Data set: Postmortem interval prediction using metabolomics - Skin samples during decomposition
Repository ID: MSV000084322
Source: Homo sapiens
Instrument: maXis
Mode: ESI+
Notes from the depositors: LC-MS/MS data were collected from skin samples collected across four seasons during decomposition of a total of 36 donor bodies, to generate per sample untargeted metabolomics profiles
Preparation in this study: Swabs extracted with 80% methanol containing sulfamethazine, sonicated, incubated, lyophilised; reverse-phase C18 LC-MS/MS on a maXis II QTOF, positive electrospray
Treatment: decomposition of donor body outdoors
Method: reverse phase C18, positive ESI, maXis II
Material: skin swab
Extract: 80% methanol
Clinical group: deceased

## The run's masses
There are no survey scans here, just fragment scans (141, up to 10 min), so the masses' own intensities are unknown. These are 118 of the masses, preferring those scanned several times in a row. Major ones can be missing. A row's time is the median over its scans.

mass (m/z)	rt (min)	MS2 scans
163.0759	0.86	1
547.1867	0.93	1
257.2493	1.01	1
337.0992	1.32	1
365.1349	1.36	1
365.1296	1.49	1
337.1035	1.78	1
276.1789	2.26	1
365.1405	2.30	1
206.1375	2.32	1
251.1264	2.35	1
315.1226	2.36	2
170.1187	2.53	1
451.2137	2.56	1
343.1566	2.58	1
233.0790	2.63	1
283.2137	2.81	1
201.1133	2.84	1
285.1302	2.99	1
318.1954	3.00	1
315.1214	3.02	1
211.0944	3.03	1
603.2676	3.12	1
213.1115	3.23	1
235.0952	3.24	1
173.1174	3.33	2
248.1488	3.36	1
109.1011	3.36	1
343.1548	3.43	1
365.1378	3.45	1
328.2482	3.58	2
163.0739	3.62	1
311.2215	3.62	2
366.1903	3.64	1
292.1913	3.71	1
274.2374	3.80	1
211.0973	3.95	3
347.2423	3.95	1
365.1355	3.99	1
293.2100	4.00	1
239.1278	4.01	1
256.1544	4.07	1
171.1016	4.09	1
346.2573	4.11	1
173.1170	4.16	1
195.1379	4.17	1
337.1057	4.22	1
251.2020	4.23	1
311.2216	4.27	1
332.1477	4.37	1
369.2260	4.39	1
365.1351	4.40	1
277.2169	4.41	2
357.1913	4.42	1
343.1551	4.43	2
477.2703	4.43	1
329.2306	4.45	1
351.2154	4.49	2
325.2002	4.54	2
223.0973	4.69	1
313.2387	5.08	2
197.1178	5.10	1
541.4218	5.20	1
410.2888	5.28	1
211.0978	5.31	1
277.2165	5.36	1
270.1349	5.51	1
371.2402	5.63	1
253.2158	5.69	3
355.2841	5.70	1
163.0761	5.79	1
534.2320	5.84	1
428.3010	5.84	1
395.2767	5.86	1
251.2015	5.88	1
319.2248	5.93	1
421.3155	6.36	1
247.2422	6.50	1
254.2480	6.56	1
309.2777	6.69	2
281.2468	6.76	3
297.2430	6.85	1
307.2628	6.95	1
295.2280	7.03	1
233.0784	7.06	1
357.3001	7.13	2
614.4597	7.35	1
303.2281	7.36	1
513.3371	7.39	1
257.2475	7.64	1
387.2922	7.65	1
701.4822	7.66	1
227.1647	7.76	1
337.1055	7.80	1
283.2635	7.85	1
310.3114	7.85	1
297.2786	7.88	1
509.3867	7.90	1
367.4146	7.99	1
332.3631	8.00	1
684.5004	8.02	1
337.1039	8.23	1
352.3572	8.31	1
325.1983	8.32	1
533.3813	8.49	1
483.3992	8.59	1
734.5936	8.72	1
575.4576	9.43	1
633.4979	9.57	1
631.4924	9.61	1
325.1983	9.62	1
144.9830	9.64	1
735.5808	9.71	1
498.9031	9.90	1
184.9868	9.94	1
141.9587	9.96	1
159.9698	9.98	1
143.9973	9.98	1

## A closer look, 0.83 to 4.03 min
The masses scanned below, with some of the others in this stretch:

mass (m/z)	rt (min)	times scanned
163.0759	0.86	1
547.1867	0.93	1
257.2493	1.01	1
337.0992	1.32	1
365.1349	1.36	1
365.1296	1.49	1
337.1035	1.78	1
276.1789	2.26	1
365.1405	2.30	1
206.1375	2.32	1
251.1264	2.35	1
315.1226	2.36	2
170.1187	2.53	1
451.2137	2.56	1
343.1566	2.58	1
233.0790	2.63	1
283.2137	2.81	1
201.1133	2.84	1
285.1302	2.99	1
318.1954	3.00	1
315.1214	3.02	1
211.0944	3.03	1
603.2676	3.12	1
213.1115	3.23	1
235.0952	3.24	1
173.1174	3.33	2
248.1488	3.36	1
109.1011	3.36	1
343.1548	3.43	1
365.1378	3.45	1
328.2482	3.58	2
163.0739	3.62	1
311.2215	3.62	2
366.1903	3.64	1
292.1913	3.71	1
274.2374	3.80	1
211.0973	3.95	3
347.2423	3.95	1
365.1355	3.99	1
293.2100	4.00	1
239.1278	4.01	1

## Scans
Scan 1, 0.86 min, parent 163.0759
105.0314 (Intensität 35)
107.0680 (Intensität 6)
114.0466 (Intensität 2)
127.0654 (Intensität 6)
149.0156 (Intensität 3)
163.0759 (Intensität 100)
Ion formula probably C10H11O2+.

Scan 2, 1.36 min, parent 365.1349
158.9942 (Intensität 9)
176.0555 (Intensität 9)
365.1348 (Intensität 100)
Ion formula probably C20H22NaO5+. This scan alone may not settle the call.

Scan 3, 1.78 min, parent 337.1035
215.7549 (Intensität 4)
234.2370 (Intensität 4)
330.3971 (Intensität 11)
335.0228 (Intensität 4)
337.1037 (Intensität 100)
Ion formula probably C20H17O5+. This scan alone may not settle the call.

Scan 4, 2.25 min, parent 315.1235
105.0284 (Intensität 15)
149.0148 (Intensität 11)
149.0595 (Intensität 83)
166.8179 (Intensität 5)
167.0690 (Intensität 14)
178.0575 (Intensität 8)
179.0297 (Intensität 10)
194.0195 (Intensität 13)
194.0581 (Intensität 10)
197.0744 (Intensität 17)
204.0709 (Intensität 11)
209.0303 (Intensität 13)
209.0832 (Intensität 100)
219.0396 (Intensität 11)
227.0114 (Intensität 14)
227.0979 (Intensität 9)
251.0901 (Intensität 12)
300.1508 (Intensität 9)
[M+H]+ of C18H18O5; a weak lead is Diethylene glycol dibenzoate, O=C(OCCOCCOC(=O)c1ccccc1)c1ccccc1 or something close to it. This scan alone may not settle the call.
Fragment ions:
149.0595 C9H9O2+ loss of C9H10O3
167.0690 C9H11O3+ loss of C9H8O2
209.0832 C11H13O4+ loss of C7H6O
251.0901 C13H15O5+ loss of C5H4
Candidates for C18H18O5 [M+H]+, with the chance of each:
Diethylene glycol dibenzoate, O=C(OCCOCCOC(=O)c1ccccc1)c1ccccc1: 0.31
other: 0.69

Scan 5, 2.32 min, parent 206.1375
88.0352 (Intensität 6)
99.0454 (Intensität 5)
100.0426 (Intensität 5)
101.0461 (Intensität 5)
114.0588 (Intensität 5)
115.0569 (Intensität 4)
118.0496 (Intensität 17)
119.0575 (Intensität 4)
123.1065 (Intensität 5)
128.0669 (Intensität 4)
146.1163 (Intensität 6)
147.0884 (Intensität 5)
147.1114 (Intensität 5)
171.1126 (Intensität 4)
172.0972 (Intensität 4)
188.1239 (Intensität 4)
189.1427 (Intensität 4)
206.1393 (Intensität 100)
The ion is C9H20NO4+. This scan alone may not settle the call.

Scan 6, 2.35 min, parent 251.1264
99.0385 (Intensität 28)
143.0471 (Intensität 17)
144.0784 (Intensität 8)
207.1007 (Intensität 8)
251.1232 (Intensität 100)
Ion formula probably C12H20NaO4+. Another ion of the same compound would help confirm this.

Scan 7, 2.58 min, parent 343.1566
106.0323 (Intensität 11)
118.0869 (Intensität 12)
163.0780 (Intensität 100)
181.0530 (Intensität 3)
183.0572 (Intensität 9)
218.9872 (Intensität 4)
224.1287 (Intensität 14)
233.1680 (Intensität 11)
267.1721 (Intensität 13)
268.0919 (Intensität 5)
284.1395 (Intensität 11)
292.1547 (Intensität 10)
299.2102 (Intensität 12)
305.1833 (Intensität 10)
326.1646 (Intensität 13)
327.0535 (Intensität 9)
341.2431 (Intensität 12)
The ion is C20H23O5+. This scan alone may not settle the call. Much of the strong signal is not assigned to this ion.

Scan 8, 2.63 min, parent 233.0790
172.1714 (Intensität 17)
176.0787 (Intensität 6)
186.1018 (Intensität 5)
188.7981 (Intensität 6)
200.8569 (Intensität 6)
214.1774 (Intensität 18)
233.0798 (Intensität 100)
Ion formula probably C11H14NaO4+. This scan alone may not settle the call.

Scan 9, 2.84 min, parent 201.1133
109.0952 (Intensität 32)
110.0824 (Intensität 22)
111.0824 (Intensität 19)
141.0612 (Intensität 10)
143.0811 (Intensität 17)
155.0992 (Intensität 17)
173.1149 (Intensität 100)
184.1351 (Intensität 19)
The ion is C10H17O4+. This scan alone may not settle the call.

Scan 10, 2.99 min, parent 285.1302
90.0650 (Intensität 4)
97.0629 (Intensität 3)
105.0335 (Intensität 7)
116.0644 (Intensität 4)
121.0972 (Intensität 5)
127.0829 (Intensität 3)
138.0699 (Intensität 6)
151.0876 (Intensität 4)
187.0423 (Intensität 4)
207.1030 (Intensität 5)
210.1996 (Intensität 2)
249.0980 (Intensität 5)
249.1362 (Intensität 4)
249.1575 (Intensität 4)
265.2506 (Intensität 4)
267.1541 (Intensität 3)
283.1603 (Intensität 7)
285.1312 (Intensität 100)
Ion formula probably C12H22NaO6+. Another ion of the same compound would help confirm this.

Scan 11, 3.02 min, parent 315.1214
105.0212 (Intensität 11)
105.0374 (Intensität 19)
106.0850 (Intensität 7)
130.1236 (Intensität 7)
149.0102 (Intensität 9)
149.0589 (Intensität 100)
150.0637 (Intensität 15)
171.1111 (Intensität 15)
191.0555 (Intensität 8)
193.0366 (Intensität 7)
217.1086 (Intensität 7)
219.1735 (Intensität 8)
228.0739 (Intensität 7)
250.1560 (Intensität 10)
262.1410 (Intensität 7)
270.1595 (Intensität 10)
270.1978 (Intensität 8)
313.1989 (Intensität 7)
Tentatively Diethylene glycol dibenzoate, O=C(OCCOCCOC(=O)c1ccccc1)c1ccccc1 (C18H18O5, [M+H]+).
Fragment ions:
149.0589 C9H9O2+ loss of C9H10O3
Candidates for C18H18O5 [M+H]+, with the chance of each:
Diethylene glycol dibenzoate, O=C(OCCOCCOC(=O)c1ccccc1)c1ccccc1: 0.52
other: 0.48

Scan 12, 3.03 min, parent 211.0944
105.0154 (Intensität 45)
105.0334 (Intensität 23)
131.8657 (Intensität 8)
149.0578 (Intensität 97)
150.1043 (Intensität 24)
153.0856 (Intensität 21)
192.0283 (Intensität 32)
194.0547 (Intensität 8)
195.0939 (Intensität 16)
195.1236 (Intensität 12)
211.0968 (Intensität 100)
The ion is C11H15O4+. This scan alone may not settle the call.

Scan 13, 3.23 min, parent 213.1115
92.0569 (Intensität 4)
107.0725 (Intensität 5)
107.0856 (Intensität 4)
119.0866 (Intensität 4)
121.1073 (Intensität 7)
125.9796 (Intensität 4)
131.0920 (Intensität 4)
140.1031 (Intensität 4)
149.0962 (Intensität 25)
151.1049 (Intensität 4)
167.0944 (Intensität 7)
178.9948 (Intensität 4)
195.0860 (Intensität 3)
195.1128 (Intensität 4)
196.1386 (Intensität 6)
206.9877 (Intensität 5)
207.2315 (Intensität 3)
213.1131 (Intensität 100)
The ion is C11H17O4+. This scan alone may not settle the call.

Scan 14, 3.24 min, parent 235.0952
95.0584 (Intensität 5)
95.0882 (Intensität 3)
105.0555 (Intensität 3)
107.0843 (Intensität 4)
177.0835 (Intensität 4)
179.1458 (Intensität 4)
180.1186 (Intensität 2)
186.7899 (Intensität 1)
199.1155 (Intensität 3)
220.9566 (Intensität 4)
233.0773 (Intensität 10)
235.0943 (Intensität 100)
Ion formula probably C11H16NaO4+. This scan alone may not settle the call.

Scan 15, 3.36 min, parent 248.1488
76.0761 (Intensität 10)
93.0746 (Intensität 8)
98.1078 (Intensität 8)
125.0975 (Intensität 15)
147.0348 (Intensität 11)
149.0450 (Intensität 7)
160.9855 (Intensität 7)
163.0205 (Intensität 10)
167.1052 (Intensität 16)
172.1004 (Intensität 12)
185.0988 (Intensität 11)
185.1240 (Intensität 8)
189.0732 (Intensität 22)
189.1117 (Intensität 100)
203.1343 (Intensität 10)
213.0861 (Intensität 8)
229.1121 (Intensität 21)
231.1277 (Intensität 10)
Ion formula probably C11H22NO5+. This scan alone may not settle the call.
Fragment ions:
76.0761 C3H10NO+ loss of C8H12O4
125.0975 C8H13O+ loss of C3H9NO4
149.0450 C5H9O5+ loss of C6H13N
167.1052 C10H15O2+
189.1117 C9H17O4+ loss of C2H5NO

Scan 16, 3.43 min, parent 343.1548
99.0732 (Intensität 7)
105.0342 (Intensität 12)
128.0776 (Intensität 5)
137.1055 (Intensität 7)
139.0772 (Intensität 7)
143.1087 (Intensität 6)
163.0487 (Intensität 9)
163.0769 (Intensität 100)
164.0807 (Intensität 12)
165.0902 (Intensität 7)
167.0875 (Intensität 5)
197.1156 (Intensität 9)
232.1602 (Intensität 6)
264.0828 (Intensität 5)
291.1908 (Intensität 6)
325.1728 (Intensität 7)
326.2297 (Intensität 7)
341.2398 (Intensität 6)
[M+H]+ of C20H22O5; probably Di(propylene glycol) dibenzoate, CC(COCC(C)OC(=O)c1ccccc1)OC(=O)c1ccccc1 or a near isomer.
Fragment ions:
105.0342 C7H5O+
139.0772 C8H11O2+
163.0769 C10H11O2+ loss of C10H12O3
165.0902 C10H13O2+ loss of C10H10O3
167.0875 C13H11+ loss of C7H12O5
197.1156 C11H17O3+ loss of C9H6O2
Candidates for C20H22O5 [M+H]+, with the chance of each:
Di(propylene glycol) dibenzoate, CC(COCC(C)OC(=O)c1ccccc1)OC(=O)c1ccccc1: 0.43
other: 0.57

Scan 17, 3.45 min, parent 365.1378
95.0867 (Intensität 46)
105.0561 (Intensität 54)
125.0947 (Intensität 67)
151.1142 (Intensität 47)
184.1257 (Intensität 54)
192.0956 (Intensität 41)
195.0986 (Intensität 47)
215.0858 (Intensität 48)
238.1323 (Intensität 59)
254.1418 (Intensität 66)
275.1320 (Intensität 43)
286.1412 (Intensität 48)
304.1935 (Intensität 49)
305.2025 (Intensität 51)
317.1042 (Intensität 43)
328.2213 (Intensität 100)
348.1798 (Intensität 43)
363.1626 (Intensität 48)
Elutes with scan 16, and together they fit one molecule, C20H22O5, as [M+H]+ there and [M+Na]+ here. That would make the ion C20H22NaO5+.

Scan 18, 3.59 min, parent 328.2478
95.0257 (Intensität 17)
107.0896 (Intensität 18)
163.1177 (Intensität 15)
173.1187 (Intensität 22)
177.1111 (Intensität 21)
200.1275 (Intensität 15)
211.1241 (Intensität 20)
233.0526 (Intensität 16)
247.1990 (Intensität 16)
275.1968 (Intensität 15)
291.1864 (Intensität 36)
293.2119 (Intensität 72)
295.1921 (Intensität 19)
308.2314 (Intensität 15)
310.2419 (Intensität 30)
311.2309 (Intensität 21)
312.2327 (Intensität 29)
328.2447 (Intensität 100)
Ion formula probably C18H34NO4+. Much of the strong signal is not assigned to this ion.

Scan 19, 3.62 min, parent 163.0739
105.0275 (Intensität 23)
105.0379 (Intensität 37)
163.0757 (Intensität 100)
The ion is C10H11O2+. This scan alone may not settle the call.

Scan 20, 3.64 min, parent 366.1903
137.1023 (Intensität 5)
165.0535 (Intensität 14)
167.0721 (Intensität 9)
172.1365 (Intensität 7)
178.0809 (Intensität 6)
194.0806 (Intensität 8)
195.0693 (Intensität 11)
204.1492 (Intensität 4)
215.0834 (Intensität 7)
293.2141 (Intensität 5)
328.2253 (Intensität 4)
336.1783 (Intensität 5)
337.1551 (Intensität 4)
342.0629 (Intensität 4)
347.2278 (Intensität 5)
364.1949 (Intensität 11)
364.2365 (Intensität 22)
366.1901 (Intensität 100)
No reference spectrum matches. No confident formula. Neutral losses: CH2O to 336.1783.

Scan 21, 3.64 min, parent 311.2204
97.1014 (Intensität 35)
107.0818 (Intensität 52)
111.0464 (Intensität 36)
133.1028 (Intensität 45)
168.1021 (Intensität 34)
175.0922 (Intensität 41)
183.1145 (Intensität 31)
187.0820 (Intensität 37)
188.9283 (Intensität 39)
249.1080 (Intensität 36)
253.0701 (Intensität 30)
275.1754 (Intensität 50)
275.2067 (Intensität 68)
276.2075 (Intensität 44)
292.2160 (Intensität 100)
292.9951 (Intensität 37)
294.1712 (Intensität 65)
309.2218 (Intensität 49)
Ion formula probably C18H31O4+. This scan alone may not settle the call. Much of the strong signal is not assigned to this ion.

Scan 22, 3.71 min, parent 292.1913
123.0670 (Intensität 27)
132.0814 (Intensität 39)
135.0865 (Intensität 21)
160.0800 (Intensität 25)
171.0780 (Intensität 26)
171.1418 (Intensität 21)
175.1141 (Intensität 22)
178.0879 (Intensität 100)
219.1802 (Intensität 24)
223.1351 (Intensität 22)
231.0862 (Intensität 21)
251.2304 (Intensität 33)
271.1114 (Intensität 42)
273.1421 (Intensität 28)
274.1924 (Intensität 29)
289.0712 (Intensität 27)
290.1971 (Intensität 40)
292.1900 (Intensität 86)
Ion formula probably C17H26NO3+. This scan alone may not settle the call. Much of the strong signal is not assigned to this ion.

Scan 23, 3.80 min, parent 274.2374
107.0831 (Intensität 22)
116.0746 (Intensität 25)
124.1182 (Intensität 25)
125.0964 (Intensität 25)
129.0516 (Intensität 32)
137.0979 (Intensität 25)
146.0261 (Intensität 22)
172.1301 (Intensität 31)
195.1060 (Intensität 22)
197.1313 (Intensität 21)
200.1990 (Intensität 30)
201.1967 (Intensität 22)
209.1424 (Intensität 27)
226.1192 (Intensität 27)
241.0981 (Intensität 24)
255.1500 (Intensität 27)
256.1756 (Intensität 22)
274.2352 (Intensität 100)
Ion formula probably C15H32NO3+. This scan alone may not settle the call. Much of the strong signal is not assigned to this ion.

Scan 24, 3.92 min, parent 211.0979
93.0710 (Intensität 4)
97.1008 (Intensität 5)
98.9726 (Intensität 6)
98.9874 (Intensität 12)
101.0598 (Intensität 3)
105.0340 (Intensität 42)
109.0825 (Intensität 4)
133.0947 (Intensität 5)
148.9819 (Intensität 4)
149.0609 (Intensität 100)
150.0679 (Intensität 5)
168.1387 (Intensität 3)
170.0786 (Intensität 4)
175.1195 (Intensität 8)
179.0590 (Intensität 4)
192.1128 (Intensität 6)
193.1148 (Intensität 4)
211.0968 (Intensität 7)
Ion formula probably C11H15O4+.
Fragment ions:
93.0710 C7H9+ loss of C4H6O4
97.1008 C7H13+ loss of C4H2O4
105.0340 C7H5O+ loss of C4H10O3
149.0609 C9H9O2+ loss of C2H6O2
211.0968 C11H15O4+ (precursor)
Candidates for C11H14O4 [M+H]+, with the chance of each:
2-(2-Hydroxyethoxy)ethyl benzoate, O=C(OCCOCCO)c1ccccc1: 0.38
2-(methoxymethoxy)ethyl benzoate, COCOCCOC(=O)c1ccccc1: 0.13
other: 0.49

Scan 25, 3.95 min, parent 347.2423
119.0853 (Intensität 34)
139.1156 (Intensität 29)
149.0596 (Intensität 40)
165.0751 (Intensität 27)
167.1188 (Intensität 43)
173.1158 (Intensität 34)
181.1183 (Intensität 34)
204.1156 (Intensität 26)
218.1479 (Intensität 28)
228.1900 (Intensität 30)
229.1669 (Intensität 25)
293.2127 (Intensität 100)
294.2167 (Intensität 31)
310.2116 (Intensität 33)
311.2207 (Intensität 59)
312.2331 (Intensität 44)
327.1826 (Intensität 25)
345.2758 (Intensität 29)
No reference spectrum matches. Formula candidates: C18H35O6+, score 0.32. Neutral losses: 2 H2O to 311.2207, 3 H2O to 293.2127.

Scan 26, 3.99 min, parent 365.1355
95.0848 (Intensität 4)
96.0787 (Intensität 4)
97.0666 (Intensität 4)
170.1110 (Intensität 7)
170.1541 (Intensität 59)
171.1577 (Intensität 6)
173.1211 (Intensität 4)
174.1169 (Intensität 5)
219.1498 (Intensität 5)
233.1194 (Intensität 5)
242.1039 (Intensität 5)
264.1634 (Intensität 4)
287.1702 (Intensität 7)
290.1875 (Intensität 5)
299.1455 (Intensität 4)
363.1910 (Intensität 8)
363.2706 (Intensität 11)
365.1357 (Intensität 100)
The ion is C20H22NaO5+. Another ion of the same compound would help confirm this.

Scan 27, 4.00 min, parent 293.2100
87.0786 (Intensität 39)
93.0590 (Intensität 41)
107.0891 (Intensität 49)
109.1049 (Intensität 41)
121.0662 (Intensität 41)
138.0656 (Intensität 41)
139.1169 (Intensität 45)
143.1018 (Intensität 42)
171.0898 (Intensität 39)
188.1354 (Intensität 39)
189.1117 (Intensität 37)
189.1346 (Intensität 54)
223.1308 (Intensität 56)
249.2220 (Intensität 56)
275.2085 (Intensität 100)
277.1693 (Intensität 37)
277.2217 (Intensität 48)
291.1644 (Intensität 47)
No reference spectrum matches. No confident formula. Neutral losses: CO2 to 249.2220.

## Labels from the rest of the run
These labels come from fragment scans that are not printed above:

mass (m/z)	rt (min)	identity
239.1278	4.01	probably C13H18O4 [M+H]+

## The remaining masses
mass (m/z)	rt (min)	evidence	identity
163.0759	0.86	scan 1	tentatively C10H11O2+
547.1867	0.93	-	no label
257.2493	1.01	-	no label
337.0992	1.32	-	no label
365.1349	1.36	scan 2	tentatively C20H22NaO5+
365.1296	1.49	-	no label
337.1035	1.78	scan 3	tentatively C20H17O5+
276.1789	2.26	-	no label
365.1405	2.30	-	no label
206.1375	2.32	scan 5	probably C9H20NO4+
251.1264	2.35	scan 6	tentatively C12H20NaO4+
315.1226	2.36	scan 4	tentatively Diethylene glycol dibenzoate or an isomer, C18H18O5 [M+H]+, usually a lab contaminant
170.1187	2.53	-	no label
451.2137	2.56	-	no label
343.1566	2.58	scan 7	probably C20H23O5+ (the spectrum may be mixed)
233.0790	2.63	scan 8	tentatively C11H14NaO4+
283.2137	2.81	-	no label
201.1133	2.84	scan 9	probably C10H17O4+
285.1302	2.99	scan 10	tentatively C12H22NaO6+
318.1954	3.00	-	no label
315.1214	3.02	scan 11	tentatively Diethylene glycol dibenzoate, C18H18O5 [M+H]+, usually a lab contaminant
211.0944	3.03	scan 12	probably C11H15O4+
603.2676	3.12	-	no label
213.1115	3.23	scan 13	probably C11H17O4+
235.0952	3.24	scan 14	tentatively C11H16NaO4+
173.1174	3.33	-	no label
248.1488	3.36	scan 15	tentatively C11H22NO5+
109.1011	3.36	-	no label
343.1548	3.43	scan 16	likely Di(propylene glycol) dibenzoate or an isomer, C20H22O5 [M+H]+, usually a lab contaminant
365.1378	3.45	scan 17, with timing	probably [M+Na]+ of the molecule that gives 343.1548 (likely Di(propylene glycol) dibenzoate or an isomer), usually a lab contaminant
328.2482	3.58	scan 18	tentatively C18H34NO4+ (the spectrum may be mixed)
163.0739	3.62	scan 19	probably C10H11O2+
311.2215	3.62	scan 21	tentatively C18H31O4+ (the spectrum may be mixed)
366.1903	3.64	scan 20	no label
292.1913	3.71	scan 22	tentatively C17H26NO3+ (the spectrum may be mixed)
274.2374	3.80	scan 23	tentatively C15H32NO3+ (the spectrum may be mixed)
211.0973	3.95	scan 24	tentatively C11H15O4+
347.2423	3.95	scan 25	no label
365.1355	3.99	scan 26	probably C20H22NaO5+
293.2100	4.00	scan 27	no label

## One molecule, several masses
- At 3.43 min, 2 masses probably come from one molecule, likely Di(propylene glycol) dibenzoate or an isomer (C20H22O5), usually a lab contaminant: 343.1548 [M+H]+ and 365.1378 [M+Na]+.